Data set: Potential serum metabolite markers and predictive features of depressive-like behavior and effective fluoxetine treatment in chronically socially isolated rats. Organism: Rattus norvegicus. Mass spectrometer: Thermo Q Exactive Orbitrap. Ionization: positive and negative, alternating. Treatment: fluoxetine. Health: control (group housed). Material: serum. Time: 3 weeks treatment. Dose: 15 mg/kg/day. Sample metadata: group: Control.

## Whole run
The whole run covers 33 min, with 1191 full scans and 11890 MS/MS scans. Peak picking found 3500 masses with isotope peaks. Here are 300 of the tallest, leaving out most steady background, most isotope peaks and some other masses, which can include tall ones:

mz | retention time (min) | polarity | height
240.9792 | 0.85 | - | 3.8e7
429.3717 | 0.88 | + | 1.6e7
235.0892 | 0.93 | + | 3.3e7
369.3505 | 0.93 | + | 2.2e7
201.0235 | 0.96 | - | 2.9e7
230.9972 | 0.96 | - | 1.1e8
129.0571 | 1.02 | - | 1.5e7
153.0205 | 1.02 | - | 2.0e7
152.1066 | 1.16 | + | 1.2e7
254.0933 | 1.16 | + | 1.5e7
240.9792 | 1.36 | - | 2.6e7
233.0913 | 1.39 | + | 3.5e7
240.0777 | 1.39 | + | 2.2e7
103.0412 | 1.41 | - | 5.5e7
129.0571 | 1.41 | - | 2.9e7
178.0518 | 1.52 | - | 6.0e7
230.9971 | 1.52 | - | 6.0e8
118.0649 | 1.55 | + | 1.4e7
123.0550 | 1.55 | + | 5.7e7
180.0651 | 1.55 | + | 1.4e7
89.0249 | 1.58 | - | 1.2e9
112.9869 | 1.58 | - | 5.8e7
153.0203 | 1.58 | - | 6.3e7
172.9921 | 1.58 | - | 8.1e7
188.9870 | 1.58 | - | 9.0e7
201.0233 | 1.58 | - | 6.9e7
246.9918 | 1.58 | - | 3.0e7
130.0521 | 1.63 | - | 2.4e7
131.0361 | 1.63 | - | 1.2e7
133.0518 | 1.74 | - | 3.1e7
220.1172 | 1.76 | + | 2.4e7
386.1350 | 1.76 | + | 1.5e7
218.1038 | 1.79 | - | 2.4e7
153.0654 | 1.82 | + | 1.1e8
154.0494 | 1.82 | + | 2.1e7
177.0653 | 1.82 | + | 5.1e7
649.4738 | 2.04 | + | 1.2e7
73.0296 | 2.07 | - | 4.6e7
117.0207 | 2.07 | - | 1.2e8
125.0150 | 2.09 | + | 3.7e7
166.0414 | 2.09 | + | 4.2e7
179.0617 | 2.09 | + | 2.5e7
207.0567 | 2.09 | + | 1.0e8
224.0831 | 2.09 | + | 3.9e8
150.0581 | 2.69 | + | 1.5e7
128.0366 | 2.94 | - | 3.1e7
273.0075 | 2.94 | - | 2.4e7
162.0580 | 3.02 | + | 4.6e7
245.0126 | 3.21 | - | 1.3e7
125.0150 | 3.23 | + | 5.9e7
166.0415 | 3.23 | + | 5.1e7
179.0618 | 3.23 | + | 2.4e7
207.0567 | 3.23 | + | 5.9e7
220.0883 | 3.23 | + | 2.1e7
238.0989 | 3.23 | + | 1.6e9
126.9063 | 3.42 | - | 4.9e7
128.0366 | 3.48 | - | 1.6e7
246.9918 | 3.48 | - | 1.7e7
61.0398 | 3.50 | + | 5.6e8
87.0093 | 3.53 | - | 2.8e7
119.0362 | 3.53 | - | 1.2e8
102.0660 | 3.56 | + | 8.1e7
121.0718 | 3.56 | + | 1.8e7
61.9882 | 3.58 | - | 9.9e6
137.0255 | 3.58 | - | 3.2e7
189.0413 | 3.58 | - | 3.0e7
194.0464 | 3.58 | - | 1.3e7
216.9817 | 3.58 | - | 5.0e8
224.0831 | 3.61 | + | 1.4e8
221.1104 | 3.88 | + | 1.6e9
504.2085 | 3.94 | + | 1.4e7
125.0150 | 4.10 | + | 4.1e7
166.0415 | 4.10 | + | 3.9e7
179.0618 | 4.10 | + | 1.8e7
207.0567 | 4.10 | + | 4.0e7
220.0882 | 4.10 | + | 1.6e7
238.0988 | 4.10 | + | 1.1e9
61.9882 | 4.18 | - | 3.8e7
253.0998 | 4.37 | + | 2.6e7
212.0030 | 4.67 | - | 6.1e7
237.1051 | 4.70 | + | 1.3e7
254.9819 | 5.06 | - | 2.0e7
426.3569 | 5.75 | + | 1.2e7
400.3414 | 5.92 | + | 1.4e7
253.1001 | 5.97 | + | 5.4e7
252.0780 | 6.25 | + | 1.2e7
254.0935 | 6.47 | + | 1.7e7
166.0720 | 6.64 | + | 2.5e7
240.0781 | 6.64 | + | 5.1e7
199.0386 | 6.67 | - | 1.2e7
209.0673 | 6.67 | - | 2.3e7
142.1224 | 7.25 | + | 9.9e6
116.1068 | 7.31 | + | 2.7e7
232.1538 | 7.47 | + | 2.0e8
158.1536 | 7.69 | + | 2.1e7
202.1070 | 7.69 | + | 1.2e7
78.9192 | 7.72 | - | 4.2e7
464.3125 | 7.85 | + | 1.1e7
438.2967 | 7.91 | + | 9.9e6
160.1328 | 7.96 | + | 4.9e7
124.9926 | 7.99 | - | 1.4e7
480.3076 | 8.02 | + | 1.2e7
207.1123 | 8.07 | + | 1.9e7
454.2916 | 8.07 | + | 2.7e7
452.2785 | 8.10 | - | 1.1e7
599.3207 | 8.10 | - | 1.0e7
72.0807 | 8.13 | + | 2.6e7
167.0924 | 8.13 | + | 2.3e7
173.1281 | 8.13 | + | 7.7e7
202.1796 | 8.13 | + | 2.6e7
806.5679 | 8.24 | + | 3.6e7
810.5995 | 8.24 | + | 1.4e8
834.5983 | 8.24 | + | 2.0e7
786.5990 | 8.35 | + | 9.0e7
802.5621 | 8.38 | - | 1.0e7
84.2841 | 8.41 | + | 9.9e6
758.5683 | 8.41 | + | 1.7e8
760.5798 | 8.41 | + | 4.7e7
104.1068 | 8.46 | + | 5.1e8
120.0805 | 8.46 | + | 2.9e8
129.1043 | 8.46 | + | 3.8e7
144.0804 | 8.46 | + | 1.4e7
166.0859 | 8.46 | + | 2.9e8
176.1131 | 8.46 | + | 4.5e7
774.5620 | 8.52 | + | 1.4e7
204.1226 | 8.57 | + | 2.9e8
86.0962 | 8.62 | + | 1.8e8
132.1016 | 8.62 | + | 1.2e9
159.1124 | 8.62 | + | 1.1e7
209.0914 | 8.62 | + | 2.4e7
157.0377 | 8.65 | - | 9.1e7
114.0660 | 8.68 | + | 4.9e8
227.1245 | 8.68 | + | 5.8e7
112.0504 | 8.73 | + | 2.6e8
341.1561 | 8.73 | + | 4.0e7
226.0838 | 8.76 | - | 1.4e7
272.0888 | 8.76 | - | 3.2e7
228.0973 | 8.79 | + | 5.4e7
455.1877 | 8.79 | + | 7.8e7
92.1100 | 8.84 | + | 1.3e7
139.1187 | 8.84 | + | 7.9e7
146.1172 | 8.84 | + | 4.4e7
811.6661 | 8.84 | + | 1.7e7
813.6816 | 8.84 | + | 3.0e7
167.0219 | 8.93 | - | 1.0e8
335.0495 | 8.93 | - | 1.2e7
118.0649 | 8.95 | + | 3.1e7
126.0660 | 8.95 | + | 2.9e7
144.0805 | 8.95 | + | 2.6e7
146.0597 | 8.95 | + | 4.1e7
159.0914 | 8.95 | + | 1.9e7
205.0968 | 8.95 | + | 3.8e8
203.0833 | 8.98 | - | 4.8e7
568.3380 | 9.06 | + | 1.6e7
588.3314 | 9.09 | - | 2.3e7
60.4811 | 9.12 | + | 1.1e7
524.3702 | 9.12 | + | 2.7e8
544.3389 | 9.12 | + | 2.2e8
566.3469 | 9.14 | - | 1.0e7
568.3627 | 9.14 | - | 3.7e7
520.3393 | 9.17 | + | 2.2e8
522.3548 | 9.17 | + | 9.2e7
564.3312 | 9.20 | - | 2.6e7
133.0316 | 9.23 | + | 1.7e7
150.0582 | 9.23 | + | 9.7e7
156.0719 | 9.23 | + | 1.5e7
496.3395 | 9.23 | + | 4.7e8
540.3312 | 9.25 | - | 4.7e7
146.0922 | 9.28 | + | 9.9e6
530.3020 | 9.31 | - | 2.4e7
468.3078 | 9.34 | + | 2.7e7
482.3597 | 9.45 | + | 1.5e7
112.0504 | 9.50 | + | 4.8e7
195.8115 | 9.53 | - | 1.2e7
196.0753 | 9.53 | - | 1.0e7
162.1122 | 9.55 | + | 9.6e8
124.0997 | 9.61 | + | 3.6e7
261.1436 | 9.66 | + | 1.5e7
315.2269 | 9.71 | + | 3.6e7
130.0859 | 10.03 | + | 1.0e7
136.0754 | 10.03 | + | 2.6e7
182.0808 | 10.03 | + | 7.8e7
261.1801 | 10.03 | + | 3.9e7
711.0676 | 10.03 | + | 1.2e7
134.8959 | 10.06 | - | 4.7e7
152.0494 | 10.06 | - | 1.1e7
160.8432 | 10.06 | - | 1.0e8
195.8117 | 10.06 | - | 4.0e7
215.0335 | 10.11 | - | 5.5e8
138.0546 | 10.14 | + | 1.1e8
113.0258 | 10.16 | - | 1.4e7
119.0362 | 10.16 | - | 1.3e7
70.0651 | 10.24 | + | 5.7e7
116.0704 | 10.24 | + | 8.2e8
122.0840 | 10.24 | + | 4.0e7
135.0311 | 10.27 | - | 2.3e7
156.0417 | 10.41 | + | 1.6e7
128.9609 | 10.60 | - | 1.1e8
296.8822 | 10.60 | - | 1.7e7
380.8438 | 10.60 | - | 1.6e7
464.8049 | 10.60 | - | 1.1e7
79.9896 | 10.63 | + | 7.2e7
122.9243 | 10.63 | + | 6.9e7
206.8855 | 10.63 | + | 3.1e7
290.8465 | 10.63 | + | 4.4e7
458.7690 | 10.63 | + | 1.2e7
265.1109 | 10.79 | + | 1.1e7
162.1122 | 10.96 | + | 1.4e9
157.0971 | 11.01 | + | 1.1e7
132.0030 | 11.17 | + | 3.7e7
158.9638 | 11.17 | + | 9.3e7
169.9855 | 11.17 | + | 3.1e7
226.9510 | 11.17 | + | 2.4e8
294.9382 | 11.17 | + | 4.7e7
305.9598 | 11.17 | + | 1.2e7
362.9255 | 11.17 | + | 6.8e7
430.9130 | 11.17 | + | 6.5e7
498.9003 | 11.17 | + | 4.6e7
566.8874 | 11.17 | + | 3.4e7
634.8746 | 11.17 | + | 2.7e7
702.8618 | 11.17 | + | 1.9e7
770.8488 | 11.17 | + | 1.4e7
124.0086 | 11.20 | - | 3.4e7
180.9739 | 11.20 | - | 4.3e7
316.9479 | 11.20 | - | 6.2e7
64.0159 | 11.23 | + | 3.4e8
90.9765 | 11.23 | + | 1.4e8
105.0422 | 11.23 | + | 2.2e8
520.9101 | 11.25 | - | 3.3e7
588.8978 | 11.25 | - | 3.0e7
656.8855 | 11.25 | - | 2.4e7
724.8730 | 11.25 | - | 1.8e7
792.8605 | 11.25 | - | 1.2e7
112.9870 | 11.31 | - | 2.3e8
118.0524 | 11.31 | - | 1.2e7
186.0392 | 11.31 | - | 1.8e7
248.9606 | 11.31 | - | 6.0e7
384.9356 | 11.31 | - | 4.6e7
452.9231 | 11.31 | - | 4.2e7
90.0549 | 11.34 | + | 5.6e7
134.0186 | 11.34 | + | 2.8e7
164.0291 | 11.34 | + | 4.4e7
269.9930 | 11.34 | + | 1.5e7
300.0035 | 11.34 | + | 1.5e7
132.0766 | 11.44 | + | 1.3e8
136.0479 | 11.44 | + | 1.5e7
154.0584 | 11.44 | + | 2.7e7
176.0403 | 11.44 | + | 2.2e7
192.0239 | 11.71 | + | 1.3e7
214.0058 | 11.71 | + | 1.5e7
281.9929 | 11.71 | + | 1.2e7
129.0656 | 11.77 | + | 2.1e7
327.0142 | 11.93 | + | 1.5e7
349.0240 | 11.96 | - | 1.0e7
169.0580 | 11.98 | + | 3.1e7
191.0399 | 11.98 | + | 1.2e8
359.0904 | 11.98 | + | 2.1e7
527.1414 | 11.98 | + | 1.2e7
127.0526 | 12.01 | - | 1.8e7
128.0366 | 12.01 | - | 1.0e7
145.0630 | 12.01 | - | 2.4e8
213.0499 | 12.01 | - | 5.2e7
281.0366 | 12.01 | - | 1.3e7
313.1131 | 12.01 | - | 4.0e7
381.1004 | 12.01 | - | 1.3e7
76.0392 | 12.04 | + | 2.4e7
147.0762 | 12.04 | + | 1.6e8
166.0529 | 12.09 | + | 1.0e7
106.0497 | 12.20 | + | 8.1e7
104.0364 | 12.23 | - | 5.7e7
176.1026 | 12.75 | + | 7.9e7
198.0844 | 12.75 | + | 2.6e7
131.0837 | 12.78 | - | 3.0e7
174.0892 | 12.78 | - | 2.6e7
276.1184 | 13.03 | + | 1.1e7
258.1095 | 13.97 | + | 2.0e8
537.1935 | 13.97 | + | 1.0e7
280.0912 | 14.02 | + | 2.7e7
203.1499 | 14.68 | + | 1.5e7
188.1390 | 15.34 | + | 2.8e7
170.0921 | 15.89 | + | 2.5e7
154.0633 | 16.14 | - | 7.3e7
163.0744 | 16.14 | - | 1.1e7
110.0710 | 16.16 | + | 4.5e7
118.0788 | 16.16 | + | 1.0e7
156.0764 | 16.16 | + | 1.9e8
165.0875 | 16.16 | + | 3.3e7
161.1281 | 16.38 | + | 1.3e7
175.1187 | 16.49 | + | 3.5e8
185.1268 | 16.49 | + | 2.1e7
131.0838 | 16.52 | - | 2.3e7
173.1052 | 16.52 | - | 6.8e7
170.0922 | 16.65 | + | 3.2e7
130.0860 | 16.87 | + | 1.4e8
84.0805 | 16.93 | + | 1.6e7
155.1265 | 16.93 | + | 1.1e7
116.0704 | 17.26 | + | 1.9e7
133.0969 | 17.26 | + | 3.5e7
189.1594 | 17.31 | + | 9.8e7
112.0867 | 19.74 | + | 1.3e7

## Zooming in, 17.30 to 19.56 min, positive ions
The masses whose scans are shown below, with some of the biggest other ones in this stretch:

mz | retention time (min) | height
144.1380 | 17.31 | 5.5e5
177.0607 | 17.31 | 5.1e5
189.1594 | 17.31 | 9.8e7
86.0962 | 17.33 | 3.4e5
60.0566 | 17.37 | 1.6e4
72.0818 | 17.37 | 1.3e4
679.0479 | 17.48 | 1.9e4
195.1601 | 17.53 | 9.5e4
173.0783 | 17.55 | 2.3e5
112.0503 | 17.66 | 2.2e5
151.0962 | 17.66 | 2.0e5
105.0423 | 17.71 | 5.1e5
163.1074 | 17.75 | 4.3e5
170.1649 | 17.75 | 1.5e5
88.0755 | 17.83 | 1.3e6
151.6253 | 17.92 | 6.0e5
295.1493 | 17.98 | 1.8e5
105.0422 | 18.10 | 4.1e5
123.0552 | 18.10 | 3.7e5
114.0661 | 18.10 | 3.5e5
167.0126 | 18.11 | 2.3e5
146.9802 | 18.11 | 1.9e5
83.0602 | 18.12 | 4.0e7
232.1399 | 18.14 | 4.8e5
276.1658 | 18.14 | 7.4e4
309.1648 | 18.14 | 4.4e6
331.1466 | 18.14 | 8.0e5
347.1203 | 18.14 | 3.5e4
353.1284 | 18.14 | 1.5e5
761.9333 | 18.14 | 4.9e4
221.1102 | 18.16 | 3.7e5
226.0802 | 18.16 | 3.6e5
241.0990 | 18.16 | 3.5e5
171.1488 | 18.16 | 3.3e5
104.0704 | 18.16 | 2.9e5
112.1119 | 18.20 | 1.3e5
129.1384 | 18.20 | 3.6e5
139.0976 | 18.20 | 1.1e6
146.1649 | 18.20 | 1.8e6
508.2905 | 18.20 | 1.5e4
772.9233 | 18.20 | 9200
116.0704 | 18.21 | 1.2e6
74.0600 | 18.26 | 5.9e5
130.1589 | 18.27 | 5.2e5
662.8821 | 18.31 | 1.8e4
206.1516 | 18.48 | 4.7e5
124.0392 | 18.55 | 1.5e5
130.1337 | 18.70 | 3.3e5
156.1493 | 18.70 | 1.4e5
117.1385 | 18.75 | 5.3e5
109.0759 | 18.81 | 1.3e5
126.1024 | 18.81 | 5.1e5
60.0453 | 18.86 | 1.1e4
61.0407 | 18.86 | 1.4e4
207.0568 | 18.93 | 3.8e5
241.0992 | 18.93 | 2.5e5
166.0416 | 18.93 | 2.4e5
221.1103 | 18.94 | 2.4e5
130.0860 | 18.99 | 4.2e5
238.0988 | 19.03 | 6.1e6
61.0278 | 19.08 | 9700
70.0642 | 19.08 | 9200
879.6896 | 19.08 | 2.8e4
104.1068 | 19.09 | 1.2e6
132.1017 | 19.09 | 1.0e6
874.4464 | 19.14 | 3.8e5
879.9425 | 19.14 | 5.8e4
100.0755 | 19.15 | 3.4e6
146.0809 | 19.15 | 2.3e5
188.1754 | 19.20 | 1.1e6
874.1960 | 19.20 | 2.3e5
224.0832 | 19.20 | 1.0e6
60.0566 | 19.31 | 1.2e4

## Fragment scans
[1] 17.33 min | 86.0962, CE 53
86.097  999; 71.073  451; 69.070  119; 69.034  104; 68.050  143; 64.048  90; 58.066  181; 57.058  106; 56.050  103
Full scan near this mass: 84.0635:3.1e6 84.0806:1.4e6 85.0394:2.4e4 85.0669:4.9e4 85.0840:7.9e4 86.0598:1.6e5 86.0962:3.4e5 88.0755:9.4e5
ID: Likely formula C5H11N ([M+H]+, ion C5H12N+). (p = 0.70).
Fragment ions:
- 56.050 = C3H6N+ loss of C2H6
- 58.066 = C3H8N+ loss of C2H4
- 69.070 = C5H9+ loss of NH3
- 86.097 = C5H12N+ precursor

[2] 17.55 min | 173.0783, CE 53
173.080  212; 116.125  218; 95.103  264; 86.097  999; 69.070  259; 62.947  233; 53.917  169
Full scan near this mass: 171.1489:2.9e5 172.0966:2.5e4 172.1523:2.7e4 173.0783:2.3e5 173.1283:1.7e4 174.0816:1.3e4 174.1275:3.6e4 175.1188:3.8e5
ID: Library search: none. Formula: undetermined.

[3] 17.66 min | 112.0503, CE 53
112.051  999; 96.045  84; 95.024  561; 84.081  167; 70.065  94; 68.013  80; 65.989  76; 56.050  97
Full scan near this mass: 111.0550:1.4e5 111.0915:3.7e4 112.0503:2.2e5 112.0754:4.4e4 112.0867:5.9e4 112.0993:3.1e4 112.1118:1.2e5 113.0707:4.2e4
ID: Likely formula C4H5N3O ([M+H]+, ion C4H6N3O+). (p = 0.96).
Structure candidates for C4H5N3O [M+H]+, most likely first:
- Cytosine, N=c1ccnc(O)[nH]1 (0.30)
- other (0.70)
Fragment ions:
- 56.050 = C3H6N+ loss of CN2O
- 68.013 = C3H2NO+ loss of CH4N2
- 95.024 = C4H3N2O+ loss of NH3
- 112.051 = C4H6N3O+ precursor

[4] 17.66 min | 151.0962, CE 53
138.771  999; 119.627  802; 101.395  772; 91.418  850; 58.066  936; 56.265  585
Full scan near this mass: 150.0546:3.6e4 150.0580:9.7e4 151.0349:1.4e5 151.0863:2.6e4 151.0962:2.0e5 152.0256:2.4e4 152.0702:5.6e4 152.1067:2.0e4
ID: Tentative composition C6H15O4+. This scan alone may not settle the call. Some main peaks are unassigned, so the spectrum may be mixed. The spectrum may be mixed.

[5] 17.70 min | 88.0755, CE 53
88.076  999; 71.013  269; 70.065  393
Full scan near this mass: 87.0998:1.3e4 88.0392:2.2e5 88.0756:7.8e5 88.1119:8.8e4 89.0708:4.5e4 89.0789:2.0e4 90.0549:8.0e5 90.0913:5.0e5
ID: Likely formula C4H9NO ([M+H]+, ion C4H10NO+). (p = 0.93).
Structure candidates for C4H9NO [M+H]+, most likely first:
- 2-(1-Aziridinyl)ethanol, OCCN1CC1 (0.17)
- pyrrolidin-3-ol, OC1CCNC1 (0.06)
- Morpholine, C1COCCN1 (0.06)
- 3-aminobutan-2-one, CC(=O)C(C)N (0.04)
- other (0.67)
Fragment ions:
- 70.065 = C4H8N+ loss of H2O
- 88.076 = C4H10NO+ precursor

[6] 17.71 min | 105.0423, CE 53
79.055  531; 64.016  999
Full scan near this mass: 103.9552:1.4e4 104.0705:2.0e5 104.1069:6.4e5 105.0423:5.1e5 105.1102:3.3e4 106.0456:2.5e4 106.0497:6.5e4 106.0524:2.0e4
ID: Composition C4H6N2Na+; not identified further. This ion alone may not settle the call. (p = 0.95).
Fragment ions:
- 64.016 = C2H3NNa+ loss of C2H3N

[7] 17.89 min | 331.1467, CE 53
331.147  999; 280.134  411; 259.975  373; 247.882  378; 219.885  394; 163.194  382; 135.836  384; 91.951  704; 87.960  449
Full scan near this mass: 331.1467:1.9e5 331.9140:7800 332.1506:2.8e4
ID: Composition C12H24N2NaO7+; not identified further. This ion alone may not settle the call. Some main peaks are unassigned, so the spectrum may be mixed.

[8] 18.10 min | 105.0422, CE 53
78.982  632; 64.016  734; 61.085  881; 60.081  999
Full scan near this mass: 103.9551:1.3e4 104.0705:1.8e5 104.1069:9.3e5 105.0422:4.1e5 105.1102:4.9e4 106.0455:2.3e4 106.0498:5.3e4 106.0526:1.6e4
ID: Composition C4H6N2Na+; not identified further. This ion alone may not settle the call.

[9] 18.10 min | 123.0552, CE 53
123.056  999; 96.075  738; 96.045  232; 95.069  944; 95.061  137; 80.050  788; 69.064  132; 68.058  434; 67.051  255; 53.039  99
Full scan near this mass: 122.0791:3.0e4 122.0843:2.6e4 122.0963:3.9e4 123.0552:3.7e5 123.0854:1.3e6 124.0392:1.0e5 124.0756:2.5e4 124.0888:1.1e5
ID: Composition C6H7N2O+; not identified further. The spectrum may be mixed.

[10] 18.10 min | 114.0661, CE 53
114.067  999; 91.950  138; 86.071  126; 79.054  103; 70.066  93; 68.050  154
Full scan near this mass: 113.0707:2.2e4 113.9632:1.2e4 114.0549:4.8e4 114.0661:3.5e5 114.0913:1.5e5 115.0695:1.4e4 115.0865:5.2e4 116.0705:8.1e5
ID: Composition C4H8N3O+; not identified further.

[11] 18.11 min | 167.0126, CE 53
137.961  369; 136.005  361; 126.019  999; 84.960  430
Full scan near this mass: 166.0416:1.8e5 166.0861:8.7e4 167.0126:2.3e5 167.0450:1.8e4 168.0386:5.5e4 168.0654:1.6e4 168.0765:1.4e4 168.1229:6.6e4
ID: Likely inorganic or metal-containing ion. This scan alone may not settle the call. (p = 0.78)

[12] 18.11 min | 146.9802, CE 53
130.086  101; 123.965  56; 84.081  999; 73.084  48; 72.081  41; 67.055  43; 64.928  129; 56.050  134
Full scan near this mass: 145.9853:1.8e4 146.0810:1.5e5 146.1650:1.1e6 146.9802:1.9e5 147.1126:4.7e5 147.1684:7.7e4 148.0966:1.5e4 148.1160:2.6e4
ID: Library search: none. Formula: undetermined. The spectrum may be mixed.

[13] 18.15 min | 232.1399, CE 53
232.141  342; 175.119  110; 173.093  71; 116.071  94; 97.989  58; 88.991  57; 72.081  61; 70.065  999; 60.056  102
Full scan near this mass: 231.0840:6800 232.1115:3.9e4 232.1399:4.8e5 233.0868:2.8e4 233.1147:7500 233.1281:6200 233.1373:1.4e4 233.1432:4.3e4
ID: Likely formula C8H17N5O3 ([M+H]+, ion C8H18N5O3+). (p = 0.96). Likely class: Carboxylic acids and derivatives.
Fragment ions:
- 70.065 = C4H8N+
- 72.081 = C4H10N+
- 116.071 = C5H10NO2+
- 173.093 = C7H13N2O3+ loss of CH5N3
- 175.119 = C6H15N4O2+ loss of C2H3NO
- 232.141 = C8H18N5O3+ precursor

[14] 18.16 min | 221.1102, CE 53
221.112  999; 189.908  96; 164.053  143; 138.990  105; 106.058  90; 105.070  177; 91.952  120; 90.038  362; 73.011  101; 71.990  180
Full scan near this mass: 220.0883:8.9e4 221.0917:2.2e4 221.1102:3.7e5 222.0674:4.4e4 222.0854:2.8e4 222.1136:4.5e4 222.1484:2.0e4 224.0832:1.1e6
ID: Likely Xylazine, Cc1cccc(C)c1NC1=NCCCS1 or a close isomer (C12H16N2S, [M+H]+). (p = 0.88).
Structure candidates for C12H16N2S [M+H]+, most likely first:
- Xylazine, Cc1cccc(C)c1NC1=NCCCS1 (0.42)
- other (0.58)
Fragment ions:
- 71.990 = C2H2NS+
- 73.011 = C3H5S+
- 90.038 = C3H8NS+
- 105.070 = C8H9+
- 164.053 = C9H10NS+ loss of C3H7N
- 221.112 = C12H17N2S+ precursor

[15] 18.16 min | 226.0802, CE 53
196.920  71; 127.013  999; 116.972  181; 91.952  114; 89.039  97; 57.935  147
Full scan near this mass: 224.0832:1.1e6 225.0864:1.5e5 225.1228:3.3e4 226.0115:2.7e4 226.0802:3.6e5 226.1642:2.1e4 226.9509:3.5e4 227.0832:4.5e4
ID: Composition C12H15ClNO+; not identified further. The selected precursor is its M+2 isotope peak.

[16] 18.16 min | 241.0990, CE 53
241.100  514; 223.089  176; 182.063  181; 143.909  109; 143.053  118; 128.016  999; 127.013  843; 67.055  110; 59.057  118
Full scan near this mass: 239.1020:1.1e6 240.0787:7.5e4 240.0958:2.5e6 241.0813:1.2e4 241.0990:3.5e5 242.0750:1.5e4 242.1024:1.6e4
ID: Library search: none. Formula: undetermined. Precursor loses H2O to 223.089.

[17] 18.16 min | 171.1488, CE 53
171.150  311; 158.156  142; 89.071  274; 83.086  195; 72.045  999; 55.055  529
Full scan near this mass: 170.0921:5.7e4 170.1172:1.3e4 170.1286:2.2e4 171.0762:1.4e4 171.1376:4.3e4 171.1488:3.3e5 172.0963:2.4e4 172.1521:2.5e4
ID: [M+H]+ of C9H18N2O; best candidate, uncertain: 3-Cyclohexyl-1,1-dimethylurea, CN(C)C(=O)NC1CCCCC1. (p = 0.52).
Structure candidates for C9H18N2O [M+H]+, most likely first:
- 3-Cyclohexyl-1,1-dimethylurea, CN(C)C(=O)NC1CCCCC1 (0.52)
- other (0.48)
Fragment ions:
- 55.055 = C4H7+
- 72.045 = C3H6NO+ loss of C6H13N
- 83.086 = C6H11+ loss of C3H8N2O
- 89.071 = C3H9N2O+ loss of C6H10
- 171.150 = C9H19N2O+ precursor

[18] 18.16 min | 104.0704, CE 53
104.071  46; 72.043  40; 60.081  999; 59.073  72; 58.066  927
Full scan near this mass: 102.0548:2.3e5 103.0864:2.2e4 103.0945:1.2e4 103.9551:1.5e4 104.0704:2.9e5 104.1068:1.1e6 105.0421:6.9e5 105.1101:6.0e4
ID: Likely formula C4H9NO2 ([M+H]+, ion C4H10NO2+). (p = 0.74) The spectrum may be mixed.
Fragment ions:
- 58.066 = C3H8N+ loss of CH2O2
- 60.081 = C3H10N+ loss of CO2
- 104.071 = C4H10NO2+ precursor

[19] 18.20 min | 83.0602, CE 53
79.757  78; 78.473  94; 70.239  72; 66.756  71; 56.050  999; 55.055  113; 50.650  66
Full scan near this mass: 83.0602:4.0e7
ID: Likely formula C4H6N2 ([M+H]+, ion C4H7N2+). This scan alone may not settle the call. (p = 0.90).
Structure candidates for C4H6N2 [M+H]+, most likely first:
- Fomepizole, Cc1cn[nH]c1 (0.34)
- 4-methylimidazole, Cc1cnc[nH]1 (0.06)
- other (0.60)
Fragment ions:
- 56.050 = C3H6N+ loss of HCN

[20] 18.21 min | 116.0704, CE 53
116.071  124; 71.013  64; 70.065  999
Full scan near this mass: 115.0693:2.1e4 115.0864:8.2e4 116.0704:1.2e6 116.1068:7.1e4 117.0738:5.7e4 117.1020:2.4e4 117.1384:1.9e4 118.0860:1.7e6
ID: Likely formula C5H9NO2 ([M+H]+, ion C5H10NO2+). (p = 0.77). Likely class: Carboxylic acids and derivatives.
Structure candidates for C5H9NO2 [M+H]+, most likely first:
- Proline, O=C(O)C1CCCN1 (0.17)
- other (0.83)
Fragment ions:
- 70.065 = C4H8N+ loss of CH2O2
- 71.013 = C3H3O2+ loss of C2H7N
- 116.071 = C5H10NO2+ precursor

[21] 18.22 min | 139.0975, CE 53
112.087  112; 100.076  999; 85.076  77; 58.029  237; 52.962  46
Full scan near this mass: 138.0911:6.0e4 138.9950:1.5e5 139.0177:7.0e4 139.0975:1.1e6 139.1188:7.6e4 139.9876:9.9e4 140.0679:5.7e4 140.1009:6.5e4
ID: Composition C6H11N4+; not identified further. This scan alone may not settle the call. Some main peaks are unassigned, so the spectrum may be mixed.

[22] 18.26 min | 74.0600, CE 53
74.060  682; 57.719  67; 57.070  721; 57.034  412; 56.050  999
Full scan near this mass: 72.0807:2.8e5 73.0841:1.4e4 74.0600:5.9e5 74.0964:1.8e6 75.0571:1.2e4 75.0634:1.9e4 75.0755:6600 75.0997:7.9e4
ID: [M+H]+ of C3H7NO; best candidate, uncertain: Aminoacetone, CC(=O)CN. (p = 0.50) The spectrum may be mixed.
Structure candidates for C3H7NO [M+H]+, most likely first:
- Aminoacetone, CC(=O)CN (0.50)
- other (0.50)
Fragment ions:
- 56.050 = C3H6N+ loss of H2O
- 57.034 = C3H5O+ loss of NH3
- 74.060 = C3H8NO+ precursor

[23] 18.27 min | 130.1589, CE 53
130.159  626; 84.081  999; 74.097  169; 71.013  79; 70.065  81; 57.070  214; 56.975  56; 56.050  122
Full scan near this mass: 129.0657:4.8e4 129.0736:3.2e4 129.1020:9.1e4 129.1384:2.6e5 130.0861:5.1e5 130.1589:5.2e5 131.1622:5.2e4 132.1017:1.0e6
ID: Tentative composition C8H20N+. The spectrum may be mixed.

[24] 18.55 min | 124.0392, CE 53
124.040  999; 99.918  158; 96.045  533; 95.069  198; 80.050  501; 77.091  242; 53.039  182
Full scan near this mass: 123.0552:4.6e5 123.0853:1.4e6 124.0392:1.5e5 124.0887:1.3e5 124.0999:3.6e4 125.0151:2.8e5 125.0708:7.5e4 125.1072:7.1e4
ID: [M+H]+ of C6H5NO2; a weak lead is nicotinic acid, O=C(O)c1cccnc1 or something close to it. (p = 0.69) Likely class: Pyridines and derivatives. The spectrum may be mixed.
Structure candidates for C6H5NO2 [M+H]+, most likely first:
- nicotinic acid, O=C(O)c1cccnc1 (0.35)
- Isonicotinic acid, O=C(O)c1ccncc1 (0.07)
- 1,4-dihydrofuro[3,4-b]pyrrol-6-one, O=C1OCc2cc[nH]c21 (0.03)
- other (0.55)
Fragment ions:
- 53.039 = C4H5+ loss of C2HNO2
- 80.050 = C5H6N+ loss of CO2
- 96.045 = C5H6NO+ loss of CO
- 124.040 = C6H6NO2+ precursor

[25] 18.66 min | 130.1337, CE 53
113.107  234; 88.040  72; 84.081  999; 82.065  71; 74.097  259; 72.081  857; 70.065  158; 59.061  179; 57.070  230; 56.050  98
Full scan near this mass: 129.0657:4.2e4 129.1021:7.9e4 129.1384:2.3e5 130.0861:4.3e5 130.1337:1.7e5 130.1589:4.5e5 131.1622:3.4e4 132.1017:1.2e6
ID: Likely formula C6H15N3 ([M+H]+, ion C6H16N3+). (p = 0.98).
Structure candidates for C6H15N3 [M+H]+, most likely first:
- N=CCNCCCCN (in silico) (0.20)
- other (0.80)
Fragment ions:
- 56.050 = C3H6N+ loss of C3H10N2
- 57.070 = C4H9+ loss of C2H7N3
- 59.061 = C2H7N2+ loss of C4H9N
- 70.065 = C4H8N+ loss of C2H8N2
- 72.081 = C4H10N+ loss of C2H6N2
- 74.097 = C4H12N+ loss of C2H4N2
- 84.081 = C5H10N+ loss of CH6N2
- 113.107 = C6H13N2+ loss of NH3

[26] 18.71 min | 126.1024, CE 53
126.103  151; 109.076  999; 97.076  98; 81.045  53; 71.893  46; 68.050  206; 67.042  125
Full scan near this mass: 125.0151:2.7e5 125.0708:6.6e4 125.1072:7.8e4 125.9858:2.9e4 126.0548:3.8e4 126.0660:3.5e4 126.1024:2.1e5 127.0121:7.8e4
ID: Likely formula C6H11N3 ([M+H]+, ion C6H12N3+). (p = 1.00). Likely class: Organonitrogen compounds.
Fragment ions:
- 68.050 = C4H6N+ loss of C2H6N2
- 81.045 = C4H5N2+ loss of C2H7N
- 97.076 = C5H9N2+ loss of CH3N
- 109.076 = C6H9N2+ loss of NH3
- 126.103 = C6H12N3+ precursor

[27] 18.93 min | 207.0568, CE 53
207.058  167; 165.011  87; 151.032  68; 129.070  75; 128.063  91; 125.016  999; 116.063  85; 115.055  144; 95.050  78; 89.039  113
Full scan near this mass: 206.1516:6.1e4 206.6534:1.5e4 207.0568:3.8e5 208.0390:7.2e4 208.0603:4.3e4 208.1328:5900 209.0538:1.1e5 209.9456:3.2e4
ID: Composition C12H12ClO+; not identified further. (p = 0.99).
Fragment ions:
- 89.039 = C7H5+
- 95.050 = C6H7O+
- 115.055 = C9H7+ loss of C3H5ClO
- 125.016 = C7H6Cl+ loss of C5H6O
- 129.070 = C10H9+ loss of C2H3ClO
- 151.032 = C9H8Cl+ loss of C3H4O
- 165.011 = C9H6ClO+ loss of C3H6
- 207.058 = C12H12ClO+ precursor

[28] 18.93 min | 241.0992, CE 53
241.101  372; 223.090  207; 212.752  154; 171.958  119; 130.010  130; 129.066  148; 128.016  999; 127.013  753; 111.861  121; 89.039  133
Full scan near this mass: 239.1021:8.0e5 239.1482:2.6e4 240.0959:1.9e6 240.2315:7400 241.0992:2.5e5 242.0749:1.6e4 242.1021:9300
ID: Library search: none. Formula: undetermined. Precursor loses H2O to 223.090.

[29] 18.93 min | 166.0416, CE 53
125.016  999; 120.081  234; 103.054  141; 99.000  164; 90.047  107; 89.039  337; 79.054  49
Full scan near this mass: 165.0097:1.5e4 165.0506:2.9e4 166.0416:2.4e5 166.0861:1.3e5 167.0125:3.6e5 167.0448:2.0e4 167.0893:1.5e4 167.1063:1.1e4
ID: Composition C9H9ClN+; not identified further. (p = 0.99). Likely class: Benzene and substituted derivatives.
Fragment ions:
- 79.054 = C6H7+ loss of C3H2ClN
- 89.039 = C7H5+ loss of C2H4ClN
- 90.047 = C7H6+•
- 99.000 = C5H4Cl+ loss of C4H5N
- 103.054 = C8H7+ loss of CH2ClN
- 125.016 = C7H6Cl+ loss of C2H3N

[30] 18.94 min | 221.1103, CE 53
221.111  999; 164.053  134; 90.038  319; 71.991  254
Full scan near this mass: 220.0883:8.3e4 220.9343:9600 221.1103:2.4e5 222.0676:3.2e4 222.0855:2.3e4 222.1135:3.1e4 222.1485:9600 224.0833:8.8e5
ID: Xylazine, Cc1cccc(C)c1NC1=NCCCS1 or a close isomer (C12H16N2S, [M+H]+). (p = 0.94). Likely class: Benzene and substituted derivatives.
Structure candidates for C12H16N2S [M+H]+, most likely first:
- Xylazine, Cc1cccc(C)c1NC1=NCCCS1 (0.46)
- other (0.54)
Fragment ions:
- 71.991 = C2H2NS+
- 90.038 = C3H8NS+
- 164.053 = C9H10NS+ loss of C3H7N
- 221.111 = C12H17N2S+ precursor

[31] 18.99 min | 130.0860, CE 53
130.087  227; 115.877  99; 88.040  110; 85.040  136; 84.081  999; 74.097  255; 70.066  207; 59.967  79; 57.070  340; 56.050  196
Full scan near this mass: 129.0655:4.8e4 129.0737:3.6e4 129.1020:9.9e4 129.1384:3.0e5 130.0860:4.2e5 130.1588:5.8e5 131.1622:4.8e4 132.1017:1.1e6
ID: Likely formula C6H11NO2 ([M+H]+, ion C6H12NO2+). (p = 0.96). Likely class: Carboxylic acids and derivatives.
Structure candidates for C6H11NO2 [M+H]+, most likely first:
- Pipecolic acid, O=C(O)C1CCCCN1 (0.16)
- 2-iminohexanoic acid, CCCCC(=N)C(=O)O (0.04)
- other (0.80)
Fragment ions:
- 56.050 = C3H6N+ loss of C3H6O2
- 57.070 = C4H9+ loss of C2H3NO2
- 70.066 = C4H8N+ loss of C2H4O2
- 74.097 = C4H12N+ loss of C2O2
- 84.081 = C5H10N+ loss of CH2O2
- 88.040 = C3H6NO2+ loss of C3H6
- 130.087 = C6H12NO2+ precursor

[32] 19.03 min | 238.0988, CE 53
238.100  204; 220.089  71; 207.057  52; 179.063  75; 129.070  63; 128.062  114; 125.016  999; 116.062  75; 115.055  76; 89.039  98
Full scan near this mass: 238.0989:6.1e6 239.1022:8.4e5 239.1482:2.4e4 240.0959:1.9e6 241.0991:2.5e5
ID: Putatively Ketamine (C13H16ClNO, [M+H]+): c1cccc(C2(NC)CCCCC2=O)c1Cl A positional isomer or stereoisomer could give the same spectrum. Belongs to Benzenoids > Benzene and substituted derivatives.
Fragment ions:
- 89.039 = C7H5+
- 115.055 = C9H7+
- 125.016 = C7H6Cl+ chlorobenzyl
- 128.062 = C10H8+•
- 129.070 = C10H9+
- 238.100 = C13H17ClNO+ precursor

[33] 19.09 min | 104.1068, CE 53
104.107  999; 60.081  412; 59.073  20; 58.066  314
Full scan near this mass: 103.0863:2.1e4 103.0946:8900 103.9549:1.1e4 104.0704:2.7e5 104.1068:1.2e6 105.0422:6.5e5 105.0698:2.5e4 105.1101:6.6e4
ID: Choline, C[N+](C)(C)CCO; C5H14NO, [M]+. No standard was run. (p = 0.92).
Structure candidates for C5H14NO [M]+, most likely first:
- Choline, C[N+](C)(C)CCO (0.92)
- other (0.08)
Fragment ions:
- 58.066 = C3H8N+ dimethyliminium
- 60.081 = C3H10N+ protonated trimethylamine
- 104.107 = C5H14NO+ precursor

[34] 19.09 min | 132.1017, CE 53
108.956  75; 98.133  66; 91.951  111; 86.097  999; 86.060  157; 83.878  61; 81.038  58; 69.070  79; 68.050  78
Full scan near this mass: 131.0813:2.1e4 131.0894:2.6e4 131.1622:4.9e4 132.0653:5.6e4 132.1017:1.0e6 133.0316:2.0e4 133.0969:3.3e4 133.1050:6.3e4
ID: Likely formula C6H13NO2 ([M+H]+, ion C6H14NO2+). (p = 0.95). Likely class: Carboxylic acids and derivatives.
Structure candidates for C6H13NO2 [M+H]+, most likely first:
- Leucine, CC(C)CC(N)C(=O)O (0.30)
- Isoleucine, CCC(C)C(N)C(=O)O (0.08)
- Norleucine, CCCCC(N)C(=O)O (0.04)
- other (0.58)
Fragment ions:
- 68.050 = C4H6N+
- 69.070 = C5H9+ loss of CH5NO2
- 86.060 = C4H8NO+ loss of C2H6O
- 86.097 = C5H12N+ loss of CH2O2

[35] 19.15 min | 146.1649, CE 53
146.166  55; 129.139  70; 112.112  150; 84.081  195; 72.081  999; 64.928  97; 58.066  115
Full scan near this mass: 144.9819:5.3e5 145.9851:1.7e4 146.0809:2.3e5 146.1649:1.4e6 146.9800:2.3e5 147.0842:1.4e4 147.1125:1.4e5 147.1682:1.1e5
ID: Putatively spermidine (C7H19N3, [M+H]+): NCCCCNCCCN. Class: Organic nitrogen compounds > Organonitrogen compounds.
Fragment ions:
- 58.066 = C3H8N+ loss of C4H12N2
- 72.081 = C4H10N+ loss of C3H10N2
- 129.139 = C7H17N2+ loss of NH3
- 146.166 = C7H20N3+ precursor

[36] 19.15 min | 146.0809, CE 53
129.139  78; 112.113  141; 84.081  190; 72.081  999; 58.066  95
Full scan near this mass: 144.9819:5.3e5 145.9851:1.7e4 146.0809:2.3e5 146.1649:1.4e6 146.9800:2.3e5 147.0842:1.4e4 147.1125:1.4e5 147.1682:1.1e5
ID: Likely formula C6H11NO3 ([M+H]+, ion C6H12NO3+). (p = 0.97).
Fragment ions:
- 58.066 = C3H8N+ loss of C3H4O3
- 72.081 = C4H10N+ loss of C2H2O3
- 84.081 = C5H10N+ loss of CH2O3

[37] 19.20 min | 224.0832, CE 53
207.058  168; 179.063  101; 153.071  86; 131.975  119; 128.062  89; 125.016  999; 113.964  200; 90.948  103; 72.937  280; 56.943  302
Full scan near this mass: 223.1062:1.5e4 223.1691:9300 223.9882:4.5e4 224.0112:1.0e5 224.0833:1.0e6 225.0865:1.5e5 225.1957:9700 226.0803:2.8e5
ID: Composition C12H15ClNO+; not identified further. (p = 1.00). Likely class: Benzene and substituted derivatives.
Fragment ions:
- 125.016 = C7H6Cl+ loss of C5H9NO
- 179.063 = C11H12Cl+ loss of CH3NO
- 207.058 = C12H12ClO+ loss of NH3

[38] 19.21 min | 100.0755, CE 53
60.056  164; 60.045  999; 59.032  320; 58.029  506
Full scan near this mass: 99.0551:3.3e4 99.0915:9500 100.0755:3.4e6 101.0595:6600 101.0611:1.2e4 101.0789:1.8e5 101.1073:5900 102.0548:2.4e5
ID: Composition C5H10NO+; not identified further. (p = 1.00).
Fragment ions:
- 58.029 = C2H4NO+ loss of C3H6
- 60.045 = C2H6NO+ loss of C3H4

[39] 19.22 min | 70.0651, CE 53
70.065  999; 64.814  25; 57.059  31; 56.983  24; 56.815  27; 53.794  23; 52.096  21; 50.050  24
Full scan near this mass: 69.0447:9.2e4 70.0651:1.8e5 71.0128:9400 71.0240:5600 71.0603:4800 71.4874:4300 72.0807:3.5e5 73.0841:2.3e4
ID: Composition C4H8N+; not identified further. This ion alone may not settle the call.

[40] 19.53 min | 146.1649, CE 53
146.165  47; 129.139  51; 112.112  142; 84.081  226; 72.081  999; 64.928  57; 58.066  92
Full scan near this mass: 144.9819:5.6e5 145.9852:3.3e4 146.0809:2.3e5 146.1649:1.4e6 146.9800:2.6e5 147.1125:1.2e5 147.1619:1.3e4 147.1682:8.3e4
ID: [M+H]+, C7H19N3, NCCCCNCCCN, spermidine [level 2].
Fragment ions:
- 58.066 = C3H8N+ loss of C4H12N2
- 72.081 = C4H10N+ loss of C3H10N2
- 129.139 = C7H17N2+ loss of NH3
- 146.165 = C7H20N3+ precursor

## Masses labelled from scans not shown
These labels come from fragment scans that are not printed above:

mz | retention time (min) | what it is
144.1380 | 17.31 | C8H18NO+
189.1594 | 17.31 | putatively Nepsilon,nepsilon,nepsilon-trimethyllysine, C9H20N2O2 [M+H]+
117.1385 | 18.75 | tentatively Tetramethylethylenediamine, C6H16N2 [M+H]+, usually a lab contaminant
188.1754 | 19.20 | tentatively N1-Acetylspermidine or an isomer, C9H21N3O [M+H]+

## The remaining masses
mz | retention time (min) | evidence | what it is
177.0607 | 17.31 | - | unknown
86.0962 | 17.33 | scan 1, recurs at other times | probably C5H11N [M+H]+ (perhaps background, or a peak's tail)
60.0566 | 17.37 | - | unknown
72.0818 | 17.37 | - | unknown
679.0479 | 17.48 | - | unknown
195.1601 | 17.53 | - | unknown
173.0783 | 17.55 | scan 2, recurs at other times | unknown (perhaps background, or a peak's tail)
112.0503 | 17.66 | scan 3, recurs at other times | probably C4H5N3O [M+H]+ (perhaps background, or a peak's tail)
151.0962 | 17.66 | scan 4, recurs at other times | tentatively C6H15O4+ (the spectrum may be mixed) (perhaps background, or a peak's tail)
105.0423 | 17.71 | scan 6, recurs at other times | probably C4H6N2Na+ (perhaps background, or a peak's tail)
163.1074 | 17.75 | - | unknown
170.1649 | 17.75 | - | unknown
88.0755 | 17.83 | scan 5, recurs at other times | probably C4H9NO [M+H]+ (perhaps background, or a peak's tail)
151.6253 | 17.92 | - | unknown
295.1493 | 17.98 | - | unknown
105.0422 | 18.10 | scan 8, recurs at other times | probably C4H6N2Na+ (perhaps background, or a peak's tail)
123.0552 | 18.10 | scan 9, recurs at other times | probably C6H7N2O+ (the spectrum may be mixed) (perhaps background, or a peak's tail)
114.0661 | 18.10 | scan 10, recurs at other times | probably C4H8N3O+ (perhaps background, or a peak's tail)
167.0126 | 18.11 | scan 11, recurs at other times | probably an inorganic or metal-containing ion (perhaps background, or a peak's tail)
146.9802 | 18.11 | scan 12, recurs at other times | unknown (perhaps background, or a peak's tail)
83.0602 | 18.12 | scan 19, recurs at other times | probably C4H6N2 [M+H]+ (perhaps background, or a peak's tail)
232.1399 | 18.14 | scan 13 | probably C8H17N5O3 [M+H]+
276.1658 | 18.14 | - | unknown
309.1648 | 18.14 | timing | probably [M+H]+ of the molecule that gives 331.1466 (C12H24N2O7)
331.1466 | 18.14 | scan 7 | probably C12H24N2NaO7+ (the spectrum may be mixed), which with 309.1648, 347.1203 and 353.1284 fits [M+Na]+ of C12H24N2O7
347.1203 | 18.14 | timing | probably [M+K]+ of the molecule that gives 331.1466 (C12H24N2O7)
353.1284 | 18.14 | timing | probably [M+2Na-H]+ of the molecule that gives 331.1466 (C12H24N2O7)
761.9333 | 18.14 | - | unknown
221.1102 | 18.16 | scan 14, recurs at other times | likely Xylazine or an isomer, C12H16N2S [M+H]+ (perhaps background, or a peak's tail)
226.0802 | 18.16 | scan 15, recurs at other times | perhaps an isotope peak of C12H15ClNO+ (perhaps background, or a peak's tail)
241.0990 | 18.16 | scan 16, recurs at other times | unknown (perhaps background, or a peak's tail)
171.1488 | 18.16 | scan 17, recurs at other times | tentatively 3-Cyclohexyl-1,1-dimethylurea, C9H18N2O [M+H]+ (perhaps background, or a peak's tail)
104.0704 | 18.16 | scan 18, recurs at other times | probably C4H9NO2 [M+H]+ (the spectrum may be mixed) (perhaps background, or a peak's tail)
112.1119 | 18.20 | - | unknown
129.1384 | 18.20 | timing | probably [M+H-NH3]+ of the molecule that gives 146.1649 (putatively spermidine)
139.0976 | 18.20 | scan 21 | probably C6H11N4+ (the spectrum may be mixed)
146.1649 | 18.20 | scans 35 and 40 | putatively spermidine, C7H19N3 [M+H]+
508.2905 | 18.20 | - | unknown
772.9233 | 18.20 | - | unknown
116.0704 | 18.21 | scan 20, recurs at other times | probably C5H9NO2 [M+H]+ (perhaps background, or a peak's tail)
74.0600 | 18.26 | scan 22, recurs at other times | tentatively Aminoacetone, C3H7NO [M+H]+ (the spectrum may be mixed) (perhaps background, or a peak's tail)
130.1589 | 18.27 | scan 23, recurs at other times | tentatively C8H20N+ (the spectrum may be mixed) (perhaps background, or a peak's tail)
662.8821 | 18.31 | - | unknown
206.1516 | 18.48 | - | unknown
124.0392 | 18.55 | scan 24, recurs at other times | tentatively nicotinic acid or an isomer, C6H5NO2 [M+H]+ (the spectrum may be mixed) (perhaps background, or a peak's tail)
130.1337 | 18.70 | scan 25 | probably C6H15N3 [M+H]+
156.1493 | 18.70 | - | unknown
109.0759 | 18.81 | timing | probably [M+H-NH3]+ of the molecule that gives 126.1024 (C6H11N3)
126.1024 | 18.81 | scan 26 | probably C6H11N3 [M+H]+
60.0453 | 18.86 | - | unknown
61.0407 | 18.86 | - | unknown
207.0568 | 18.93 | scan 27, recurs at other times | C12H12ClO+ (perhaps background, or a peak's tail)
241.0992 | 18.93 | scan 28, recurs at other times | unknown (perhaps background, or a peak's tail)
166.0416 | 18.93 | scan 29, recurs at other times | C9H9ClN+ (perhaps background, or a peak's tail)
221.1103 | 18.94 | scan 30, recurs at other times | Xylazine or an isomer, C12H16N2S [M+H]+ (perhaps background, or a peak's tail)
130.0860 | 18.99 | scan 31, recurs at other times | probably C6H11NO2 [M+H]+ (perhaps background, or a peak's tail)
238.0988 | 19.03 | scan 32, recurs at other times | putatively Ketamine, C13H16ClNO [M+H]+ (perhaps background, or a peak's tail)
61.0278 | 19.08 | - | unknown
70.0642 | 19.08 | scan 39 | probably C4H8N+
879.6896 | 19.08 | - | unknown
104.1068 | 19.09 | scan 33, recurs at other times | Choline, C5H14NO [M]+ (perhaps background, or a peak's tail)
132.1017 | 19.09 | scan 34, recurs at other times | probably C6H13NO2 [M+H]+ (perhaps background, or a peak's tail)
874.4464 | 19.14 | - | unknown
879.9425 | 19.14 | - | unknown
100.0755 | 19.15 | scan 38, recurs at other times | C5H10NO+ (perhaps background, or a peak's tail)
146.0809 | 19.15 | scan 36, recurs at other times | probably C6H11NO3 [M+H]+ (perhaps background, or a peak's tail)
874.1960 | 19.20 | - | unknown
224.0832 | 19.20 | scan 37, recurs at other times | C12H15ClNO+ (perhaps background, or a peak's tail)
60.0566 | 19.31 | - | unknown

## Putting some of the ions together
- At 18.14 min, 4 masses probably come from one molecule, C12H24N2O7: 331.1466 [M+Na]+, 309.1648 [M+H]+, 347.1203 [M+K]+ and 353.1284 [M+2Na-H]+.
- At 18.20 min, 2 masses probably come from one molecule, putatively spermidine (C7H19N3): 146.1649 [M+H]+ and 129.1384 [M+H-NH3]+.
- At 18.81 min, 2 masses probably come from one molecule, C6H11N3: 126.1024 [M+H]+ and 109.0759 [M+H-NH3]+.